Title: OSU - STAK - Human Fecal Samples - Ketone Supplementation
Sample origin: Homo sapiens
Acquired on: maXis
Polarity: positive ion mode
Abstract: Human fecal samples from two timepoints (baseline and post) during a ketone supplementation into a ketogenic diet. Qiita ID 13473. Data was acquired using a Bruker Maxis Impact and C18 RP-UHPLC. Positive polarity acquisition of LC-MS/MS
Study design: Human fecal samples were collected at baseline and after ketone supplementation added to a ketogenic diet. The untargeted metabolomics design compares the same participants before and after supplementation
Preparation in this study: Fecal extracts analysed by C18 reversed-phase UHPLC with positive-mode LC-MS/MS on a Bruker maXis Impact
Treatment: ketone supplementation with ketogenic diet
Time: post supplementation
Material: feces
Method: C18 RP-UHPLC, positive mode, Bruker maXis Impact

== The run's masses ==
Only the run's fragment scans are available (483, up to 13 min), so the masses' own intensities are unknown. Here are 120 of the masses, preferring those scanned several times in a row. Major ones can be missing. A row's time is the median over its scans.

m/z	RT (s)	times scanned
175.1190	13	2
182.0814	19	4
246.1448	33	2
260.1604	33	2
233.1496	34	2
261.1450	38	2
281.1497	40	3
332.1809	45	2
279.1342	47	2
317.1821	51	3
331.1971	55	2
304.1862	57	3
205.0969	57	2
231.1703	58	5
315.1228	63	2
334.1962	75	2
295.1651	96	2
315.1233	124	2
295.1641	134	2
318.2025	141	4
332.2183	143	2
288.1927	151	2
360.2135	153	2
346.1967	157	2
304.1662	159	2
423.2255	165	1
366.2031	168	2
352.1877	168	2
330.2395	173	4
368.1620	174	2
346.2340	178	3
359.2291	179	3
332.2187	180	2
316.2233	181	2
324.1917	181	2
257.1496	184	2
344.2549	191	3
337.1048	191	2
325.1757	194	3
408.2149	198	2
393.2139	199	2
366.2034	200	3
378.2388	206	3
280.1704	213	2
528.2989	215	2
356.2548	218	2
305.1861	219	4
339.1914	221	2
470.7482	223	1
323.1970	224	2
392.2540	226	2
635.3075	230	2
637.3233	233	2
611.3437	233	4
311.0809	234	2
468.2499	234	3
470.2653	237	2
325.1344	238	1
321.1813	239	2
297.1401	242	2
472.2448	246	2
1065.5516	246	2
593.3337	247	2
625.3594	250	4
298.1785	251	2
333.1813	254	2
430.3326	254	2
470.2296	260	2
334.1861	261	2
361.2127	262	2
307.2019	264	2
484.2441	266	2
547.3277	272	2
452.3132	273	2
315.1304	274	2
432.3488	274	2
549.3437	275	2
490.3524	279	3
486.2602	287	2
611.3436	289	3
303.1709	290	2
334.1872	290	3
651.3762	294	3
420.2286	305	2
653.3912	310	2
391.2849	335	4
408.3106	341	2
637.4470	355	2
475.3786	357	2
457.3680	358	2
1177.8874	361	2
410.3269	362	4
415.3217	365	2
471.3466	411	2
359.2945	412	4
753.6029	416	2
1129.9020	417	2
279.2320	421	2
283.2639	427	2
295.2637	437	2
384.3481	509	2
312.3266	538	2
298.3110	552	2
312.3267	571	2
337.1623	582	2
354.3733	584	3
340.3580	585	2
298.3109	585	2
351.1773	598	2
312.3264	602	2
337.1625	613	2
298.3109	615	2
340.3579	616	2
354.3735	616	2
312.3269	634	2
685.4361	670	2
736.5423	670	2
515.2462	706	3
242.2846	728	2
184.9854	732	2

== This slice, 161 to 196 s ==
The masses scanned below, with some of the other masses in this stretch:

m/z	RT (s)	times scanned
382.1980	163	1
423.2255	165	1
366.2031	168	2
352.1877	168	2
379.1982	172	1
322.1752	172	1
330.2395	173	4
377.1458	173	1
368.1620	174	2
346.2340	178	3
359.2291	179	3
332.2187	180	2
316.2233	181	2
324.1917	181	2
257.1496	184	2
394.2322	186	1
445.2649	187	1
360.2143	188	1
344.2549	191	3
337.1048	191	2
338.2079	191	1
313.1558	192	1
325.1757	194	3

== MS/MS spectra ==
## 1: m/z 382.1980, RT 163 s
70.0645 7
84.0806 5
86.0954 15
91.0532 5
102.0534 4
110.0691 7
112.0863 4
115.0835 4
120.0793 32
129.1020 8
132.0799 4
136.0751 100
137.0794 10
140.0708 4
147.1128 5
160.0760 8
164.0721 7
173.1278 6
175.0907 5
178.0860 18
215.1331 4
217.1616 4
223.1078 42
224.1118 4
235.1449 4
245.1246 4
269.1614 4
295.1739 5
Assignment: Likely formula C18H27N3O6 ([M+H]+, ion C18H28N3O6+). Confidence 0.95.
Annotated peaks:
- m/z 70.0645 C4H8N+
- m/z 84.0806 C5H10N+
- m/z 86.0954 C5H12N+
- m/z 91.0532 C7H7+
- m/z 129.1020 C6H13N2O+
- m/z 132.0799 C9H10N+
- m/z 136.0751 C8H10NO+
- m/z 147.1128 C6H15N2O2+
- m/z 160.0760 C10H10NO+
- m/z 173.1278 C8H17N2O2+
- m/z 178.0860 C10H12NO2+
- m/z 223.1078 C11H15N2O3+
Chance of each structure for C18H27N3O6 [M+H]+:
- 8% Ser-Tyr-Leu, CC(C)CC(NC(=O)C(Cc1ccc(O)cc1)NC(=O)C(N)CO)C(=O)O
- 7% Ser-Tyr-Ile, CCC(C)C(NC(=O)C(Cc1ccc(O)cc1)NC(=O)C(N)CO)C(=O)O
- 3% Tyr-Ser-Leu, CC(C)CC(NC(=O)C(CO)NC(=O)C(N)Cc1ccc(O)cc1)C(=O)O
- 82% other

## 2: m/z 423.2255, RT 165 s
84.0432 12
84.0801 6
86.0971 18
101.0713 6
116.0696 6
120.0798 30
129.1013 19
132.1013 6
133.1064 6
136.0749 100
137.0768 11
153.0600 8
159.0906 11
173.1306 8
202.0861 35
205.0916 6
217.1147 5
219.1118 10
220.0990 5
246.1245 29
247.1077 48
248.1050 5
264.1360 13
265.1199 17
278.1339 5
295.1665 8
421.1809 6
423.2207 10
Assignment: Tentatively Gln-Tyr-Leu, CC(C)CC(NC(=O)C(Cc1ccc(O)cc1)NC(=O)C(N)CCC(N)=O)C(=O)O or a related isomer (C20H30N4O6, [M+H]+). Confidence 0.51.
Annotated peaks:
- m/z 84.0432 C4H6NO+
- m/z 84.0801 C5H10N+
- m/z 86.0971 C5H12N+
- m/z 101.0713 C4H9N2O+
- m/z 116.0696 C5H10NO2+
- m/z 120.0798 C8H10N+
- m/z 129.1013 C6H13N2O+
- m/z 132.1013 C6H14NO2+
- m/z 136.0749 C8H10NO+
- m/z 159.0906 C10H11N2+
- m/z 202.0861 C12H12NO2+
- m/z 205.0916 C6H13N4O4+
- m/z 219.1118 C12H15N2O2+
- m/z 246.1245 C15H18O3+•
- m/z 247.1077 C13H15N2O3+
- m/z 248.1050 C17H14NO+
- m/z 264.1360 C18H18NO+
- m/z 265.1199 C18H17O2+
- m/z 278.1339 C10H20N3O6+
- m/z 423.2207 C20H31N4O6+ precursor

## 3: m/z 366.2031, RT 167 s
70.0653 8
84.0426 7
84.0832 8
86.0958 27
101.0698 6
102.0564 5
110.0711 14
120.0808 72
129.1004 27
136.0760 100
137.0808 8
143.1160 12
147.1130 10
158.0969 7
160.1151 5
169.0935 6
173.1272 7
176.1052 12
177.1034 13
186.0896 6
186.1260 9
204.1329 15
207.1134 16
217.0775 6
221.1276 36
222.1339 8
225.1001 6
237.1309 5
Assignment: Likely formula C18H27N3O5 ([M+H]+, ion C18H28N3O5+). Confidence 0.95.
Annotated peaks:
- m/z 70.0653 C4H8N+
- m/z 86.0958 C5H12N+
- m/z 101.0698 C4H9N2O+
- m/z 110.0711 C5H8N3+
- m/z 120.0808 C8H10N+
- m/z 136.0760 C8H10NO+
- m/z 147.1130 C6H15N2O2+
- m/z 173.1272 C8H17N2O2+
- m/z 204.1329 C8H18N3O3+
- m/z 221.1276 C12H17N2O2+

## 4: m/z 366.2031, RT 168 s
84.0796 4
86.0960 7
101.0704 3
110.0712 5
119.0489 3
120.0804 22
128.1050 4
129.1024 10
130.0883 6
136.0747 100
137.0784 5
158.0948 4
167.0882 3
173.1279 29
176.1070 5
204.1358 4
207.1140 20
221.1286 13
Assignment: Likely formula C18H27N3O5 ([M+H]+, ion C18H28N3O5+). Confidence 0.97.
Annotated peaks:
- m/z 86.0960 C5H12N+
- m/z 110.0712 C5H8N3+
- m/z 120.0804 C8H10N+
- m/z 129.1024 C6H13N2O+
- m/z 136.0747 C8H10NO+
- m/z 173.1279 C8H17N2O2+
- m/z 176.1070 C11H14NO+
- m/z 221.1286 C12H17N2O2+
Chance of each structure for C18H27N3O5 [M+H]+:
- 5% Ala-Tyr-Leu, CC(C)CC(NC(=O)C(Cc1ccc(O)cc1)NC(=O)C(C)N)C(=O)O
- 4% Ala-Tyr-Ile, CCC(C)C(NC(=O)C(Cc1ccc(O)cc1)NC(=O)C(C)N)C(=O)O
- 4% Tyr-Ala-Leu, CC(C)CC(NC(=O)C(C)NC(=O)C(N)Cc1ccc(O)cc1)C(=O)O
- 87% other

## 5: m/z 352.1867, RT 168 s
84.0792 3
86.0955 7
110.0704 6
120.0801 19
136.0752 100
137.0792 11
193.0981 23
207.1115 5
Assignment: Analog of H-Tyr-Leu-OH (CC(C)CC(NC(=O)C(N)Cc1ccc(O)cc1)C(=O)O); mass difference +57.0215, +C2H3NO. So [M+H]+ of C17H25N3O5. The link is tentative.
Annotated peaks:
- m/z 86.0955 C5H12N+
- m/z 120.0801 C8H10N+
- m/z 136.0752 C8H10NO+

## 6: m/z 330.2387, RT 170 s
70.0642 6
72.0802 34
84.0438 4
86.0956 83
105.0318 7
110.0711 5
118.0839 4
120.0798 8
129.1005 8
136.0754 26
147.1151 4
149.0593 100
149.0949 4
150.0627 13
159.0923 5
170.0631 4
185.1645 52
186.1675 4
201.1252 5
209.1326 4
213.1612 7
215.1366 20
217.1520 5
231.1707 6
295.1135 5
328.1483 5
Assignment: Likely formula C16H31N3O4 ([M+H]+, ion C16H32N3O4+). Confidence 0.99.
Annotated peaks:
- m/z 70.0642 C4H8N+
- m/z 72.0802 C4H10N+
- m/z 86.0956 C5H12N+
- m/z 110.0711 C5H8N3+
- m/z 120.0798 C8H10N+
- m/z 136.0754 C8H10NO+
- m/z 149.0593 C9H9O2+
- m/z 185.1645 C10H21N2O+
- m/z 231.1707 C11H23N2O3+ loss of C5H9NO
Chance of each structure for C16H31N3O4 [M+H]+:
- 7% Leu-Val-Val, CC(C)CC(N)C(=O)NC(C(=O)NC(C(=O)O)C(C)C)C(C)C
- 5% Ile-Val-Val, CCC(C)C(N)C(=O)NC(C(=O)NC(C(=O)O)C(C)C)C(C)C
- 5% Val-Leu-Val, CC(C)CC(NC(=O)C(N)C(C)C)C(=O)NC(C(=O)O)C(C)C
- 83% other

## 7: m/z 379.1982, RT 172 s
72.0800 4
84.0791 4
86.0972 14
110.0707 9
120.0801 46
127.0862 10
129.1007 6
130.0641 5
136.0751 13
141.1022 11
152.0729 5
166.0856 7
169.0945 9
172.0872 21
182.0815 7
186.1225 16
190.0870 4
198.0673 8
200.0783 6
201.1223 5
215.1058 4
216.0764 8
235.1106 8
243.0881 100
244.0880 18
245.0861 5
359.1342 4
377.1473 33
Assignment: By mass alone: 141.1022 C7H13N2O+, 127.0862 C6H11N2O+, 120.0801 C8H10N+, 110.0707 C5H8N3+.

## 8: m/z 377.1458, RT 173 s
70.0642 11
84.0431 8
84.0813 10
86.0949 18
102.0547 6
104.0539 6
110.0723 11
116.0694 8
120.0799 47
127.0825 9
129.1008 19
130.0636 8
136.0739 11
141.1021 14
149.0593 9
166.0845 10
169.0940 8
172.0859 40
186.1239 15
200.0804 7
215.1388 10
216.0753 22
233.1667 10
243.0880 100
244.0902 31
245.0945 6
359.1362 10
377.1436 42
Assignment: [M+H]+ of C17H20N4O6, probably Riboflavin, Cc1cc2nc3c(=O)[nH]c(=O)nc-3n(CC(O)C(O)C(O)CO)c2cc1C. Confidence 0.84.
Annotated peaks:
- m/z 70.0642 C4H8N+
- m/z 84.0813 C5H10N+
- m/z 102.0547 C4H8NO2+
- m/z 116.0694 C5H10NO2+
- m/z 120.0799 C8H10N+
- m/z 129.1008 C6H13N2O+
- m/z 136.0739 C6H8N4+•
- m/z 141.1021 C7H13N2O+
- m/z 149.0593 C9H9O2+
- m/z 172.0859 C10H10N3+
- m/z 186.1239 C8H16N3O2+
- m/z 200.0804 C11H10N3O+
- m/z 216.0753 C11H10N3O2+
- m/z 377.1436 C17H21N4O6+ precursor
Chance of each structure for C17H20N4O6 [M+H]+:
- 84% Riboflavin, Cc1cc2nc3c(=O)[nH]c(=O)nc-3n(CC(O)C(O)C(O)CO)c2cc1C
- 16% other

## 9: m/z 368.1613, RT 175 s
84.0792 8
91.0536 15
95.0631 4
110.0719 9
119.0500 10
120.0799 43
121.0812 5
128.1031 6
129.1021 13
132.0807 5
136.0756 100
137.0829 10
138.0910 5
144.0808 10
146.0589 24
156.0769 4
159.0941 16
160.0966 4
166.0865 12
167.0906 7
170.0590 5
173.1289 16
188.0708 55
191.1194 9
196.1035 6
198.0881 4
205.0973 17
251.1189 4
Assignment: Tentatively YW dipeptide, NC(Cc1ccc(O)cc1)C(=O)NC(Cc1c[nH]c2ccccc12)C(=O)O or a related isomer (C20H21N3O4, [M+H]+). Confidence 0.60.
Annotated peaks:
- m/z 91.0536 C7H7+
- m/z 120.0799 C8H10N+
- m/z 129.1021 C6H13N2O+
- m/z 132.0807 C9H10N+
- m/z 136.0756 C8H10NO+
- m/z 138.0910 C8H12NO+
- m/z 144.0808 C10H10N+
- m/z 146.0589 C9H8NO+
- m/z 166.0865 C9H12NO2+
- m/z 170.0590 C11H8NO+
- m/z 188.0708 C11H10NO2+
- m/z 205.0973 C11H13N2O2+

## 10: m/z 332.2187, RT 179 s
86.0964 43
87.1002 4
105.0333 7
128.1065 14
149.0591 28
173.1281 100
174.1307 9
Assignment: Likely formula C15H29N3O5 ([M+H]+, ion C15H30N3O5+). Confidence 0.95.
Annotated peaks:
- m/z 86.0964 C5H12N+
- m/z 105.0333 C7H5O+
- m/z 128.1065 C7H14NO+
- m/z 149.0591 C9H9O2+
- m/z 173.1281 C8H17N2O2+
Chance of each structure for C15H29N3O5 [M+H]+:
- 16% Ser-Ile-Ile, CCC(C)C(NC(=O)C(NC(=O)C(N)CO)C(C)CC)C(=O)O
- 10% Ser-Ile-Leu, CCC(C)C(NC(=O)C(N)CO)C(=O)NC(CC(C)C)C(=O)O
- 4% Ser-Leu-Leu, CC(C)CC(NC(=O)C(CC(C)C)NC(=O)C(N)CO)C(=O)O
- 4% Ser-Leu-Ile, CCC(C)C(NC(=O)C(CC(C)C)NC(=O)C(N)CO)C(=O)O
- 66% other

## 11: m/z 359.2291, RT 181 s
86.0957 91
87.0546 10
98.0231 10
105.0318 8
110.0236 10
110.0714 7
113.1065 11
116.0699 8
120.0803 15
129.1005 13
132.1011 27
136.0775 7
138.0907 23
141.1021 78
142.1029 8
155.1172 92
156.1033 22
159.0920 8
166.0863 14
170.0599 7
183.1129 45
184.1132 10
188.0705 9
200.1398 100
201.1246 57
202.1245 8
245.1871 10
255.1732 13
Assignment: Tentatively Asn-Ile-Leu, CCC(C)C(NC(=O)C(N)CC(N)=O)C(=O)NC(CC(C)C)C(=O)O or a related isomer (C16H30N4O5, [M+H]+). Confidence 0.52. Likely class: Polypeptides.
Annotated peaks:
- m/z 86.0957 C5H12N+
- m/z 87.0546 C3H7N2O+
- m/z 98.0231 C4H4NO2+
- m/z 110.0236 C5H4NO2+
- m/z 110.0714 C5H8N3+
- m/z 113.1065 C6H13N2+
- m/z 116.0699 C5H10NO2+
- m/z 120.0803 C8H10N+
- m/z 132.1011 C6H14NO2+
- m/z 138.0907 C8H12NO+
- m/z 141.1021 C7H13N2O+
- m/z 155.1172 C8H15N2O+
- m/z 159.0920 C10H11N2+
- m/z 166.0863 C9H12NO2+
- m/z 170.0599 C11H8NO+
- m/z 183.1129 C9H15N2O2+
- m/z 188.0705 C11H10NO2+

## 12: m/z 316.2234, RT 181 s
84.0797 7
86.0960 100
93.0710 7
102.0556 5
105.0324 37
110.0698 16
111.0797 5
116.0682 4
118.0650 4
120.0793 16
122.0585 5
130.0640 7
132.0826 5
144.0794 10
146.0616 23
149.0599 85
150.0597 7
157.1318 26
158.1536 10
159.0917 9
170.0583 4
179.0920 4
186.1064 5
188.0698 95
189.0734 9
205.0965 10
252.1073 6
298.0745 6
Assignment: Tentative composition C15H30N3O4+. Confidence 0.61.
Annotated peaks:
- m/z 84.0797 C5H10N+
- m/z 86.0960 C5H12N+
- m/z 105.0324 C7H5O+
- m/z 111.0797 C7H11O+
- m/z 118.0650 C8H8N+
- m/z 130.0640 C9H8N+
- m/z 144.0794 C10H10N+
- m/z 149.0599 C9H9O2+
- m/z 158.1536 C9H20NO+
- m/z 159.0917 C10H11N2+

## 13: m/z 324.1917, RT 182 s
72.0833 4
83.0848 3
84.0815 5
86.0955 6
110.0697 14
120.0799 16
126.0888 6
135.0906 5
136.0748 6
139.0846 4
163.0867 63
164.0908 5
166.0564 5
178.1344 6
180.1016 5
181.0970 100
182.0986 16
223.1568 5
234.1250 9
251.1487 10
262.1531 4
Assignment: By mass alone: 120.0799 C8H10N+, 86.0955 C5H12N+. Ranked ion formulas (unconfirmed): C16H26N3O4+, score 0.35.

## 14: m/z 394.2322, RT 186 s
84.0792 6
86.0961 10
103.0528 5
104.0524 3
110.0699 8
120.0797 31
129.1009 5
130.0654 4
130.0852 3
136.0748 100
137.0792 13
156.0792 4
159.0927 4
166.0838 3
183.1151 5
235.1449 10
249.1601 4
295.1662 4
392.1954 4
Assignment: Tentatively Tyr-Leu-Val, CC(C)CC(NC(=O)C(N)Cc1ccc(O)cc1)C(=O)NC(C(=O)O)C(C)C or a related isomer (C20H31N3O5, [M+H]+). Confidence 0.51.
Annotated peaks:
- m/z 86.0961 C5H12N+
- m/z 110.0699 C5H8N3+
- m/z 120.0797 C8H10N+
- m/z 129.1009 C6H13N2O+
- m/z 130.0654 C9H8N+
- m/z 136.0748 C8H10NO+
- m/z 249.1601 C14H21N2O2+

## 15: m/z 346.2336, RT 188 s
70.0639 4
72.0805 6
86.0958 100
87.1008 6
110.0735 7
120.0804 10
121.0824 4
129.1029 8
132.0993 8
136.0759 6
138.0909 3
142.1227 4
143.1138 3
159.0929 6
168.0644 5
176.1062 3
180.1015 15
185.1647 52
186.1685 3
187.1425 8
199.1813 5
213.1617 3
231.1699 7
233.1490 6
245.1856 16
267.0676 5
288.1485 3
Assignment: Tentatively Thr-Leu-Ile, CCC(C)C(NC(=O)C(CC(C)C)NC(=O)C(N)C(C)O)C(=O)O or a related isomer (C16H31N3O5, [M+H]+). Confidence 0.51.
Annotated peaks:
- m/z 70.0639 C4H8N+
- m/z 72.0805 C4H10N+
- m/z 86.0958 C5H12N+
- m/z 120.0804 C8H10N+
- m/z 136.0759 C8H10NO+
- m/z 142.1227 C8H16NO+
- m/z 168.0644 C8H10NO3+
- m/z 180.1015 C10H14NO2+
- m/z 185.1647 C10H21N2O+
- m/z 187.1425 C9H19N2O2+
- m/z 231.1699 C11H23N2O3+
- m/z 233.1490 C10H21N2O4+
- m/z 245.1856 C12H25N2O3+

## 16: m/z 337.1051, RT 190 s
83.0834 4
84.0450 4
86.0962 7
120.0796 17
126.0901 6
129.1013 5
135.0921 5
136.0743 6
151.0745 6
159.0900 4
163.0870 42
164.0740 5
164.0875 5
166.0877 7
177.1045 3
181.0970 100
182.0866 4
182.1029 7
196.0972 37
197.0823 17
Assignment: By mass alone: 120.0796 C8H10N+, 86.0962 C5H12N+.

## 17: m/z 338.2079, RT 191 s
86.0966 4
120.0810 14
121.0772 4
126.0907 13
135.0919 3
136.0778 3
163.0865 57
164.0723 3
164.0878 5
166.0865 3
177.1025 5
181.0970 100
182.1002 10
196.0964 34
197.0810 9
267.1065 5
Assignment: Ranked ion formulas (unconfirmed): C17H28N3O4+, score 0.66. The first would be C17H27N3O4 as [M+H]+. Assuming C17H28N3O4+: assigned ions: 197.0810 C10H13O4+, 196.0964 C10H14NO3+, 181.0970 C9H13N2O2+, 177.1025 C10H13N2O+, 163.0865 C9H11N2O+, 126.0907 C7H12NO+, 120.0810 C8H10N+.

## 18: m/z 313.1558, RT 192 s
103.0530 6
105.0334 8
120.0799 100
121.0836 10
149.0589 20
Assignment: Tentatively Phe-Phe, NC(Cc1ccccc1)C(=O)NC(Cc1ccccc1)C(=O)O or a related isomer (C18H20N2O3, [M+H]+). Confidence 0.64.
Annotated peaks:
- m/z 103.0530 C8H7+
- m/z 105.0334 C7H5O+
- m/z 120.0799 C8H10N+
- m/z 149.0589 C9H9O2+

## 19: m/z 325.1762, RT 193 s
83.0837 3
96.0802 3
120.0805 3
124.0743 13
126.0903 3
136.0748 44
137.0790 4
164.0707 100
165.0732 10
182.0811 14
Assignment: Tentative composition C16H25N2O5+. This spectrum alone may not be enough to confirm it. Confidence 0.72.
Annotated peaks:
- m/z 124.0743 C7H10NO+
- m/z 136.0748 C8H10NO+
- m/z 164.0707 C9H10NO2+
- m/z 182.0811 C9H12NO3+

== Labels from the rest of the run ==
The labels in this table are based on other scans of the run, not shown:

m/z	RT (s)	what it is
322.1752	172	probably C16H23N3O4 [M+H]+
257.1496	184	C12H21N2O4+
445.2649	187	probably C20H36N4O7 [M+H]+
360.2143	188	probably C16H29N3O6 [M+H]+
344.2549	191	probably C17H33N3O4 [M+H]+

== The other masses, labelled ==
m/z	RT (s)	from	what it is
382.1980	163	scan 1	probably C18H27N3O6 [M+H]+
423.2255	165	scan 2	tentatively Gln-Tyr-Leu or an isomer, C20H30N4O6 [M+H]+
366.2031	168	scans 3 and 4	probably C18H27N3O5 [M+H]+
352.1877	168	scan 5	probably C17H25N3O5 [M+H]+
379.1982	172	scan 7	unlabelled
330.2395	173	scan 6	probably C16H31N3O4 [M+H]+
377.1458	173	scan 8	likely Riboflavin, C17H20N4O6 [M+H]+
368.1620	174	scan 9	tentatively YW dipeptide or an isomer, C20H21N3O4 [M+H]+
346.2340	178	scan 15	tentatively Thr-Leu-Ile or an isomer, C16H31N3O5 [M+H]+
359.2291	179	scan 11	tentatively Asn-Ile-Leu or an isomer, C16H30N4O5 [M+H]+
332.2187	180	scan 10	probably C15H29N3O5 [M+H]+
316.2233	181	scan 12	tentatively C15H30N3O4+
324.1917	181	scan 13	unlabelled
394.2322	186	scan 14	tentatively Tyr-Leu-Val or an isomer, C20H31N3O5 [M+H]+
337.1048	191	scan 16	unlabelled
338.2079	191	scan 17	unlabelled
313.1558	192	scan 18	tentatively Phe-Phe or an isomer, C18H20N2O3 [M+H]+
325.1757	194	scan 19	tentatively C16H25N2O5+